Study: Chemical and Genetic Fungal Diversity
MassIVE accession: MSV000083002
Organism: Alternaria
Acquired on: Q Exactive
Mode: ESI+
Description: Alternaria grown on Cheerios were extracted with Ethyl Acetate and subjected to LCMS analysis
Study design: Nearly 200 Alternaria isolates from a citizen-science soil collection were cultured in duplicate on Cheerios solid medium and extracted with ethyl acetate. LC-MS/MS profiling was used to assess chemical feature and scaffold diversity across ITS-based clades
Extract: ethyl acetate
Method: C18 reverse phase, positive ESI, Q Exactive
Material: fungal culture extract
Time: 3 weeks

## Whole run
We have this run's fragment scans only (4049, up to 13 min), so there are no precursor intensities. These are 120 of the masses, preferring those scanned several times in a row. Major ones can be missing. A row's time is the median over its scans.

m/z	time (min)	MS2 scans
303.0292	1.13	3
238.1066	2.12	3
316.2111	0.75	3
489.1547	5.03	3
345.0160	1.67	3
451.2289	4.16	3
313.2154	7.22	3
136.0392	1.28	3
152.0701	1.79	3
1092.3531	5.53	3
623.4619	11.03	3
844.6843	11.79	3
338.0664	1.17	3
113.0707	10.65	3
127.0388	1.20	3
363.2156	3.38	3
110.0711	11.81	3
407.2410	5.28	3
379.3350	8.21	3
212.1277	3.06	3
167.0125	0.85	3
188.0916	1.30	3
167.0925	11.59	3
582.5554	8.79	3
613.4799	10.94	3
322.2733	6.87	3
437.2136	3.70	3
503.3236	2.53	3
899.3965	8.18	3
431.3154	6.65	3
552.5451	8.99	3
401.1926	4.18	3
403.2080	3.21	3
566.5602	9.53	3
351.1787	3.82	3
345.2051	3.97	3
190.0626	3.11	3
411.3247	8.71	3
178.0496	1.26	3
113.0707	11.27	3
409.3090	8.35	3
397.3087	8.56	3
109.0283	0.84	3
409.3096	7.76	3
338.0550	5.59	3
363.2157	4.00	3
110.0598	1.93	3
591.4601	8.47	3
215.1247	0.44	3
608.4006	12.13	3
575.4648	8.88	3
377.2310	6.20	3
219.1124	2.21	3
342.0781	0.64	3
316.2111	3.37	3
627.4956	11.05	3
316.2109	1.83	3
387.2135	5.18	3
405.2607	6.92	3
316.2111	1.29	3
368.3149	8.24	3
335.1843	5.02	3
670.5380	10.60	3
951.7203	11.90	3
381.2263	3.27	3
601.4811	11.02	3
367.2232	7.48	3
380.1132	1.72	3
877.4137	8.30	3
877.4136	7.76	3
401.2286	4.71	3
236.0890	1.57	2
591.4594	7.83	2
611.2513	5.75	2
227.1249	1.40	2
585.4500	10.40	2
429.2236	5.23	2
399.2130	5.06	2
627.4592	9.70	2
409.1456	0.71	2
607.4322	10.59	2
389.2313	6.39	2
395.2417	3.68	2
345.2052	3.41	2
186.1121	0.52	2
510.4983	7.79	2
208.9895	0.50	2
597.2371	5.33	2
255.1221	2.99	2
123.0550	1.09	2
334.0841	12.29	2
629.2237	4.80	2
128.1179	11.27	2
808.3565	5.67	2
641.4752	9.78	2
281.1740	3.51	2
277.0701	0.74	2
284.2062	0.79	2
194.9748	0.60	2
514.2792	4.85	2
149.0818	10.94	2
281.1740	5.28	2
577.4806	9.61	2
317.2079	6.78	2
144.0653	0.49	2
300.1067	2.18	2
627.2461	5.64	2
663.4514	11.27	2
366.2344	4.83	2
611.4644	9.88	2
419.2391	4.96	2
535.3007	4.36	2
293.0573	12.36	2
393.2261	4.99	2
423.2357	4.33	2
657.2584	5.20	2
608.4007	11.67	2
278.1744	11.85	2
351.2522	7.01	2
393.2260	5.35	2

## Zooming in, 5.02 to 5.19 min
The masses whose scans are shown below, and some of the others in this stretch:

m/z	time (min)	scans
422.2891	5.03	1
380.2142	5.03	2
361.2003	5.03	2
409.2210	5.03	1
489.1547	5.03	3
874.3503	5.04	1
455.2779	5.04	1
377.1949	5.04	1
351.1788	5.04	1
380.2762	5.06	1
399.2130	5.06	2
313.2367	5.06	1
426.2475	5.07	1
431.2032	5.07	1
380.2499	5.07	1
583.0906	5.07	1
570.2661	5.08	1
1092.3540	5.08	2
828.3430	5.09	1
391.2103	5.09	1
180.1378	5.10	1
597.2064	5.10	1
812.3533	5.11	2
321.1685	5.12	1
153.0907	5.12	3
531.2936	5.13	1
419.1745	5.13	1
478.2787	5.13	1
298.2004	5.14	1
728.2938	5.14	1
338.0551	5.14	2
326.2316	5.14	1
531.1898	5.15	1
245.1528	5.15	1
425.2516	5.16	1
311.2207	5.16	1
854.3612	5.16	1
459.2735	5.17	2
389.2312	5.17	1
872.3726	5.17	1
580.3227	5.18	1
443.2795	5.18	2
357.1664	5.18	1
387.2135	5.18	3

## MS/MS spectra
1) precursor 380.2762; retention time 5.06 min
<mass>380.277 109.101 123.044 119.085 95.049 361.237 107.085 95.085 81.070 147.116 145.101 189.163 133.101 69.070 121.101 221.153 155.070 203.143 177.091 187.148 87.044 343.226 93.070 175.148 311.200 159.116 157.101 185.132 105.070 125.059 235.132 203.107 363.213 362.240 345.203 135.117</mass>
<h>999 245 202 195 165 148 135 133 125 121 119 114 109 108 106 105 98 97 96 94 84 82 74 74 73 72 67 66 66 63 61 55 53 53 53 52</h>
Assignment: Low-mass fragments fit 159.116 C12H15+, 157.101 C12H13+, 155.070 C8H11O3+, 147.116 C11H15+, 145.101 C11H13+, 135.117 C10H15+, 133.101 C10H13+, 125.059 C7H9O2+, 123.044 C7H7O2+, 119.085 C9H11+, 109.101 C8H13+, 107.085 C8H11+, 105.070 C8H9+, 95.085 C7H11+, 95.049 C6H7O+, 93.070 C7H9+, 87.044 C4H7O2+, 81.070 C6H9+, 69.070 C5H9+. No confident formula. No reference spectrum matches.

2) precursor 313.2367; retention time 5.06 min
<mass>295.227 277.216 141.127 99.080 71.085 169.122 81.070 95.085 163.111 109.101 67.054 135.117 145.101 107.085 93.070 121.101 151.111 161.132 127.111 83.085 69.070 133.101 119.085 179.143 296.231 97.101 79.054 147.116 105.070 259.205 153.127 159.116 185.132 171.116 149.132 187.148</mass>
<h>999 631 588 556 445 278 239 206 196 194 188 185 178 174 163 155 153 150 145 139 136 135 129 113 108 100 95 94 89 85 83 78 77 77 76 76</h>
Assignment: Ion formula C18H33O4+; adduct and structure open.
Annotated peaks:
67.054 C5H7+
69.070 C5H9+
71.085 C5H11+
79.054 C6H7+
81.070 C6H9+
83.085 C6H11+
93.070 C7H9+
95.085 C7H11+
97.101 C7H13+
99.080 C6H11O+
105.070 C8H9+
107.085 C8H11+
109.101 C8H13+
119.085 C9H11+
127.111 C8H15O+
133.101 C10H13+
135.117 C10H15+
141.127 C9H17O+
145.101 C11H13+
147.116 C11H15+
149.132 C11H17+
151.111 C10H15O+
153.127 C10H17O+
159.116 C12H15+
161.132 C12H17+
163.111 C11H15O+
169.122 C10H17O2+
171.116 C13H15+
179.143 C12H19O+
259.205 C18H27O+
277.216 C18H29O2+

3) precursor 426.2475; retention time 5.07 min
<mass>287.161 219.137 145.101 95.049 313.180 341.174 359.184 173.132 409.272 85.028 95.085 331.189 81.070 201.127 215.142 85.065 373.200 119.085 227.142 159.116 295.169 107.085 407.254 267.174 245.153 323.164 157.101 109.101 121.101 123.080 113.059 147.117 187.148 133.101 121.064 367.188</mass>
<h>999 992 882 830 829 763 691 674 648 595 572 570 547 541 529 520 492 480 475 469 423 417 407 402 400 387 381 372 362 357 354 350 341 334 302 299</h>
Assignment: Best ion formula, uncertain: C22H36NO7+. Another ion of the same compound would help confirm this.
Annotated peaks:
81.070 C6H9+
85.028 C4H5O2+
85.065 C5H9O+
95.049 C6H7O+
95.085 C7H11+
107.085 C8H11+
109.101 C8H13+
113.059 C6H9O2+
119.085 C9H11+
121.064 C8H9O+
123.080 C8H11O+
133.101 C10H13+
145.101 C11H13+
147.117 C11H15+
157.101 C12H13+
159.116 C12H15+
173.132 C13H17+
187.148 C14H19+
201.127 C14H17O+
215.142 C15H19O+
219.137 C14H19O2+
227.142 C16H19O+
245.153 C16H21O2+
267.174 C19H23O+
295.169 C20H23O2+
313.180 C20H25O3+
323.164 C21H23O3+
331.189 C20H27O4+
341.174 C21H25O4+
359.184 C21H27O5+
373.200 C22H29O5+

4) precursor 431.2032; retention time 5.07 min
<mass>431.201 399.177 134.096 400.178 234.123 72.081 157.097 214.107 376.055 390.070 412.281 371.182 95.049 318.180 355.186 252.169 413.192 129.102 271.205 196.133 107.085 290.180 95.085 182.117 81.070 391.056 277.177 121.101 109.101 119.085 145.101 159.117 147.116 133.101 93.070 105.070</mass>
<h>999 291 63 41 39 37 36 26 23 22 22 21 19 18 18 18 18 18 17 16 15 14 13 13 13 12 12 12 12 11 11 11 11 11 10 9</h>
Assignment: Likely formula C22H32O7 ([M+Na]+, ion C22H32NaO7+).
Annotated peaks:
81.070 C6H9+
95.049 C6H7O+
95.085 C7H11+
107.085 C8H11+
271.205 C19H27O+
277.177 C15H26NaO3+
371.182 C20H28NaO5+
399.177 C21H28NaO6+
413.192 C22H30NaO6+
431.201 C22H32NaO7+ precursor

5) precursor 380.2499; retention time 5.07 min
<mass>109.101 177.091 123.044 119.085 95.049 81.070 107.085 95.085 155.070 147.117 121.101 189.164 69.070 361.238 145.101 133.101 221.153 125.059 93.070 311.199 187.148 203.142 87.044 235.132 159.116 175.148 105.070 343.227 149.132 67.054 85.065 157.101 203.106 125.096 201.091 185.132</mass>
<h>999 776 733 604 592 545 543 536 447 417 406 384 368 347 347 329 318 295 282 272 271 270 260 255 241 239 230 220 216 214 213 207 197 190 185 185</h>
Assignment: Ion formula C22H35O5+; adduct and structure open. The selected precursor is its M+1 isotope peak.

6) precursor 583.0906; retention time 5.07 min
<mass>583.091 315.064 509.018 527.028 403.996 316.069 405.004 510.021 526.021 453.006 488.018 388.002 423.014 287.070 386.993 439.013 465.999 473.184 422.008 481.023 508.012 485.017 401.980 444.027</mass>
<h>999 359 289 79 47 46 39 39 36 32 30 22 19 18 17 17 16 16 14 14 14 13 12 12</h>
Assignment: Neutral losses: C4H8 to 527.028. Tentative formulas, best first: C24H28BrN2O10+, score 0.14. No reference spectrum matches.

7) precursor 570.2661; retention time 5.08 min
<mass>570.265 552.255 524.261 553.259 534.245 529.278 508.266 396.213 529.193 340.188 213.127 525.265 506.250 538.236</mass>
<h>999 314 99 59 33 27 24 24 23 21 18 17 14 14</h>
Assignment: Likely formula C29H41NO9 ([M+Na]+, ion C29H41NNaO9+).
Annotated peaks:
213.127 C15H17O+
340.188 C19H27NNaO3+
396.213 C22H31NNaO4+
506.250 C28H37NNaO6+
508.266 C28H39NNaO6+
524.261 C28H39NNaO7+
552.255 C29H39NNaO8+
570.265 C29H41NNaO9+ precursor

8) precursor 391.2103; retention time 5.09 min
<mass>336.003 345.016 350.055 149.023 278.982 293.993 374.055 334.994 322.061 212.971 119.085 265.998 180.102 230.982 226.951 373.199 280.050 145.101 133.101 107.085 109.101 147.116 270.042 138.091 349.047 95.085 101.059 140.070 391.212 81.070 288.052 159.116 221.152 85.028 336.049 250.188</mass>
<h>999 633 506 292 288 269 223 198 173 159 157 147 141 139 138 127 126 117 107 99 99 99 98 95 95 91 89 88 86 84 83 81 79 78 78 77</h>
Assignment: Reads as metal adduct ion.

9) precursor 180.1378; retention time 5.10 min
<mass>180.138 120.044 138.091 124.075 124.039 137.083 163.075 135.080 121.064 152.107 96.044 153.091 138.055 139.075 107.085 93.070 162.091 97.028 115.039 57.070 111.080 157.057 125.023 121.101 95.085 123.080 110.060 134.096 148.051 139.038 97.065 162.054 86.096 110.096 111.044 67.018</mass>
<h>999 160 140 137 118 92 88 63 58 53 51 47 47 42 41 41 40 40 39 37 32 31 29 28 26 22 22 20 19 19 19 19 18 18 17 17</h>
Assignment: Ion formula C11H18NO+; adduct and structure open.
Annotated peaks:
57.070 C4H9+
67.018 C4H3O+
86.096 C5H12N+
93.070 C7H9+
95.085 C7H11+
96.044 C5H6NO+
97.065 C6H9O+
107.085 C8H11+
110.060 C6H8NO+
110.096 C7H12N+
111.080 C7H11O+
121.064 C8H9O+
123.080 C8H11O+
124.075 C7H10NO+
134.096 C9H12N+
135.080 C9H11O+
137.083 C8H11NO+•
138.091 C8H12NO+
152.107 C9H14NO+
180.138 C11H18NO+ precursor

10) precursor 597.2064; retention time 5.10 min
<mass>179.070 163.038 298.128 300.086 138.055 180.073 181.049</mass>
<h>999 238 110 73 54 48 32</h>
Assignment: Low-mass fragments fit 138.055 C7H8NO2+. Tentative formulas, best first: C30H33N2O11+, score 0.38. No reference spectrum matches.

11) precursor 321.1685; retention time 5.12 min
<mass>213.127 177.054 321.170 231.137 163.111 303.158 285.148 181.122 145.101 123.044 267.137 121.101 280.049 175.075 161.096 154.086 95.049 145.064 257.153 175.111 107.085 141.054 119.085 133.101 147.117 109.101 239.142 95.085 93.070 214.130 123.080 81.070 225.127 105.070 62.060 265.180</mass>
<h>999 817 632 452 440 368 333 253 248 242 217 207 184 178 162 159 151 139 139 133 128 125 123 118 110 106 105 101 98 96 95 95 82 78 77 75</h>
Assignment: Ion formula C18H25O5+; adduct and structure open.
Annotated peaks:
81.070 C6H9+
93.070 C7H9+
95.049 C6H7O+
95.085 C7H11+
105.070 C8H9+
107.085 C8H11+
109.101 C8H13+
119.085 C9H11+
123.044 C7H7O2+
123.080 C8H11O+
133.101 C10H13+
141.054 C7H9O3+
145.064 C10H9O+
145.101 C11H13+
147.117 C11H15+
161.096 C11H13O+
163.111 C11H15O+
175.075 C11H11O2+
175.111 C12H15O+
177.054 C10H9O3+
181.122 C11H17O2+
213.127 C15H17O+
225.127 C16H17O+
231.137 C15H19O2+
239.142 C17H19O+
257.153 C17H21O2+
265.180 C16H25O3+
267.137 C18H19O2+
285.148 C18H21O3+
303.158 C18H23O4+
321.170 C18H25O5+ precursor

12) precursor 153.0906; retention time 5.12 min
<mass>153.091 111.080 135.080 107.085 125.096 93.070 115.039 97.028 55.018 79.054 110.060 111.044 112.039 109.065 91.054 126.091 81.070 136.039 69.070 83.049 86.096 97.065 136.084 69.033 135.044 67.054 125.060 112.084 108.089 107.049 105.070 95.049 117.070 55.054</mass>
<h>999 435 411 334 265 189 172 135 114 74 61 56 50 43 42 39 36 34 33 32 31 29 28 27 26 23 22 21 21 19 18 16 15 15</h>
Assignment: Ion formula C9H13O2+; adduct and structure open.
Annotated peaks:
55.018 C3H3O+
67.054 C5H7+
69.033 C4H5O+
69.070 C5H9+
79.054 C6H7+
81.070 C6H9+
83.049 C5H7O+
91.054 C7H7+
93.070 C7H9+
97.028 C5H5O2+
97.065 C6H9O+
105.070 C8H9+
107.049 C7H7O+
107.085 C8H11+
109.065 C7H9O+
111.044 C6H7O2+
111.080 C7H11O+
125.060 C7H9O2+
125.096 C8H13O+
135.080 C9H11O+
153.091 C9H13O2+ precursor

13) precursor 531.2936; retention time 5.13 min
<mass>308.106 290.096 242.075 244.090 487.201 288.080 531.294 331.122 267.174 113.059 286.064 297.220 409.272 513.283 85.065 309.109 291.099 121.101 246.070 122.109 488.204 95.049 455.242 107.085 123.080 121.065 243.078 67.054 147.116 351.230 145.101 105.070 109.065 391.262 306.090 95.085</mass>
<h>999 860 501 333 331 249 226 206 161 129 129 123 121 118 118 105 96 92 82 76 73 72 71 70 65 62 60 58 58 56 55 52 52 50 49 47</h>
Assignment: Best ion formula, uncertain: C30H43O8+. This scan alone may not settle the call.

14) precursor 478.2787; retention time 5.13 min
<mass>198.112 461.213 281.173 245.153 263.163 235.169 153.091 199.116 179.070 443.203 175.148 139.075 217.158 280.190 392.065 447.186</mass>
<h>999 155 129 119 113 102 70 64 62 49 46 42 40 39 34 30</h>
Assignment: Best ion formula, uncertain: C26H40NO7+.
Annotated peaks:
139.075 C8H11O2+
153.091 C9H13O2+
175.148 C13H19+
179.070 C10H11O3+
198.112 C10H16NO3+
217.158 C15H21O+
235.169 C15H23O2+
245.153 C16H21O2+
263.163 C16H23O3+
281.173 C16H25O4+

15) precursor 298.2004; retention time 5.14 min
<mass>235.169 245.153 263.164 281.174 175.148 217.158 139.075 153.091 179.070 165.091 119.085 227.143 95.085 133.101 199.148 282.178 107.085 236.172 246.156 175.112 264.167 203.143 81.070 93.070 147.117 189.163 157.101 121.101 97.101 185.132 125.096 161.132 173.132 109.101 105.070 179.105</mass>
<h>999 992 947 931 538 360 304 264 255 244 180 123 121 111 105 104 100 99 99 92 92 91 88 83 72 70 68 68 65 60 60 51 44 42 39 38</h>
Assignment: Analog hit: Ambrosic acid | C=C(C(=O)O)C1CC2(C)C(=O)CCC23OC1CC3C | [M+NH4]+ | delta +16.0313 | +CH4. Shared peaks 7, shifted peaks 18. That gives C16H24O4 ([M+NH4]+). Treat the relationship as a lead only.
Annotated peaks:
81.070 C6H9+
97.101 C7H13+
105.070 C8H9+
107.085 C8H11+
119.085 C9H11+
125.096 C8H13O+
133.101 C10H13+
147.117 C11H15+
157.101 C12H13+
161.132 C12H17+
173.132 C13H17+
175.148 C13H19+
185.132 C14H17+
189.163 C14H21+
199.148 C15H19+
203.143 C14H19O+
217.158 C15H21O+
227.143 C16H19O+
235.169 C15H23O2+
245.153 C16H21O2+
263.164 C16H23O3+
281.174 C16H25O4+

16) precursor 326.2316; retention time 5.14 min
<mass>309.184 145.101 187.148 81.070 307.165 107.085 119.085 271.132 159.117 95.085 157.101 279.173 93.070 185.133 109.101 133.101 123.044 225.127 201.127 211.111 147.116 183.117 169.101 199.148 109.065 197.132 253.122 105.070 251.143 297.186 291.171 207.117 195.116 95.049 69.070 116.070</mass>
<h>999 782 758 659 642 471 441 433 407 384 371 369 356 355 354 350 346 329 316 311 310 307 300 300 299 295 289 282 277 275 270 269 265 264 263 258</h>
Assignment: Best ion formula, uncertain: C18H32NO4+.
Annotated peaks:
69.070 C5H9+
81.070 C6H9+
93.070 C7H9+
95.049 C6H7O+
95.085 C7H11+
105.070 C8H9+
107.085 C8H11+
109.065 C7H9O+
109.101 C8H13+
119.085 C9H11+
123.044 C7H7O2+
133.101 C10H13+
145.101 C11H13+
147.116 C11H15+
157.101 C12H13+
159.117 C12H15+
169.101 C13H13+
195.116 C15H15+
197.132 C15H17+
199.148 C15H19+

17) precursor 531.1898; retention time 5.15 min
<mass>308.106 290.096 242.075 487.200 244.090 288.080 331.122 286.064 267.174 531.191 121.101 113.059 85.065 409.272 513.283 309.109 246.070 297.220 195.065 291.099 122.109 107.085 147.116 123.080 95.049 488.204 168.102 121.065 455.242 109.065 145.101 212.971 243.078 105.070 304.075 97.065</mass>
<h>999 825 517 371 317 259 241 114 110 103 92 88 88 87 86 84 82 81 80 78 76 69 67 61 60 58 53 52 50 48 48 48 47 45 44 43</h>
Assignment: Neutral losses: CO2 to 487.200. Low-mass fragments fit 168.102 C9H14NO2+, 147.116 C11H15+, 123.080 C8H11O+, 121.065 C8H9O+, 113.059 C6H9O2+, 107.085 C8H11+, 95.049 C6H7O+, 85.065 C5H9O+. Tentative formulas, best first: C25H31N4O7S+, score 0.09. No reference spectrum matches.

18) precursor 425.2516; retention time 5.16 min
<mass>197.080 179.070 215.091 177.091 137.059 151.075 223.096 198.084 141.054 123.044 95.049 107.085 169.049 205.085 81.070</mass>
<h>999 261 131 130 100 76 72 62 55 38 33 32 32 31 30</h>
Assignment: Best ion formula, uncertain: C21H38NaO7+. This scan alone may not settle the call.
Annotated peaks:
137.059 C8H9O2+
141.054 C7H9O3+
151.075 C9H11O2+
177.091 C11H13O2+
179.070 C10H11O3+
197.080 C10H13O4+
215.091 C10H15O5+
223.096 C12H15O4+

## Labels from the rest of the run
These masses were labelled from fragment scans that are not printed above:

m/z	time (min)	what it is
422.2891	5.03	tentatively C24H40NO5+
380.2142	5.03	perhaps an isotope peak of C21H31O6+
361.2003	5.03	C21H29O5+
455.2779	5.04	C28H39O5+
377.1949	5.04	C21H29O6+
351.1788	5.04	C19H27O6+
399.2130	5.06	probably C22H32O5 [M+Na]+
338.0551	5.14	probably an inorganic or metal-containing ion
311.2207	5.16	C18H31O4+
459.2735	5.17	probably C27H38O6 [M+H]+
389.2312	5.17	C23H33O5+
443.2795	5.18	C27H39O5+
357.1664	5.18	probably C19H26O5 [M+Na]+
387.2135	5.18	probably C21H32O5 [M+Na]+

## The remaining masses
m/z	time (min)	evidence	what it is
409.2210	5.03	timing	probably [M+H]+ of the molecule that gives 431.2032 (C22H32O7)
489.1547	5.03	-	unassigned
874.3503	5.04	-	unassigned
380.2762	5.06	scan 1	unassigned
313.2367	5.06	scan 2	C18H33O4+
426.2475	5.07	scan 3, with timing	probably [M+NH4]+ of the molecule that gives 431.2032 (C22H32O7)
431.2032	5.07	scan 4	probably C22H32O7 [M+Na]+
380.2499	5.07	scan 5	perhaps an isotope peak of C22H35O5+
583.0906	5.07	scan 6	unassigned
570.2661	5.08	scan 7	probably C29H41NO9 [M+Na]+
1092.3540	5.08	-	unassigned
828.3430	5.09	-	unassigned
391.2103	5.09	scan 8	probably a metal adduct ion
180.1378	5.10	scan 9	C11H18NO+
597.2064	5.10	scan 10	unassigned
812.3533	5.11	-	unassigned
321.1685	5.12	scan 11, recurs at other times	C18H25O5+ (perhaps background, or a peak's tail)
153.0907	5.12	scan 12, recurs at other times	C9H13O2+ (perhaps background, or a peak's tail)
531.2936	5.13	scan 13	tentatively C30H43O8+
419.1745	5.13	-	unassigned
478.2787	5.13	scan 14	tentatively C26H40NO7+
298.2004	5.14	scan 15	probably C16H24O4 [M+NH4]+
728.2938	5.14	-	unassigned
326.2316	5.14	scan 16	tentatively C18H32NO4+
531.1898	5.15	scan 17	unassigned
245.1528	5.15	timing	probably [M+H-2H2O]+ of the molecule that gives 298.2004 (C16H24O4)
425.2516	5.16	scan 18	tentatively C21H38NaO7+
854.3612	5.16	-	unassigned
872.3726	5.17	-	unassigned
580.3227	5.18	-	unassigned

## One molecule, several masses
- At 5.07 min, 3 masses probably come from one molecule, C22H32O7: 431.2032 [M+Na]+, 409.2210 [M+H]+ and 426.2475 [M+NH4]+.
- At 5.14 min, 2 masses probably come from one molecule, C16H24O4: 298.2004 [M+NH4]+ and 245.1528 [M+H-2H2O]+.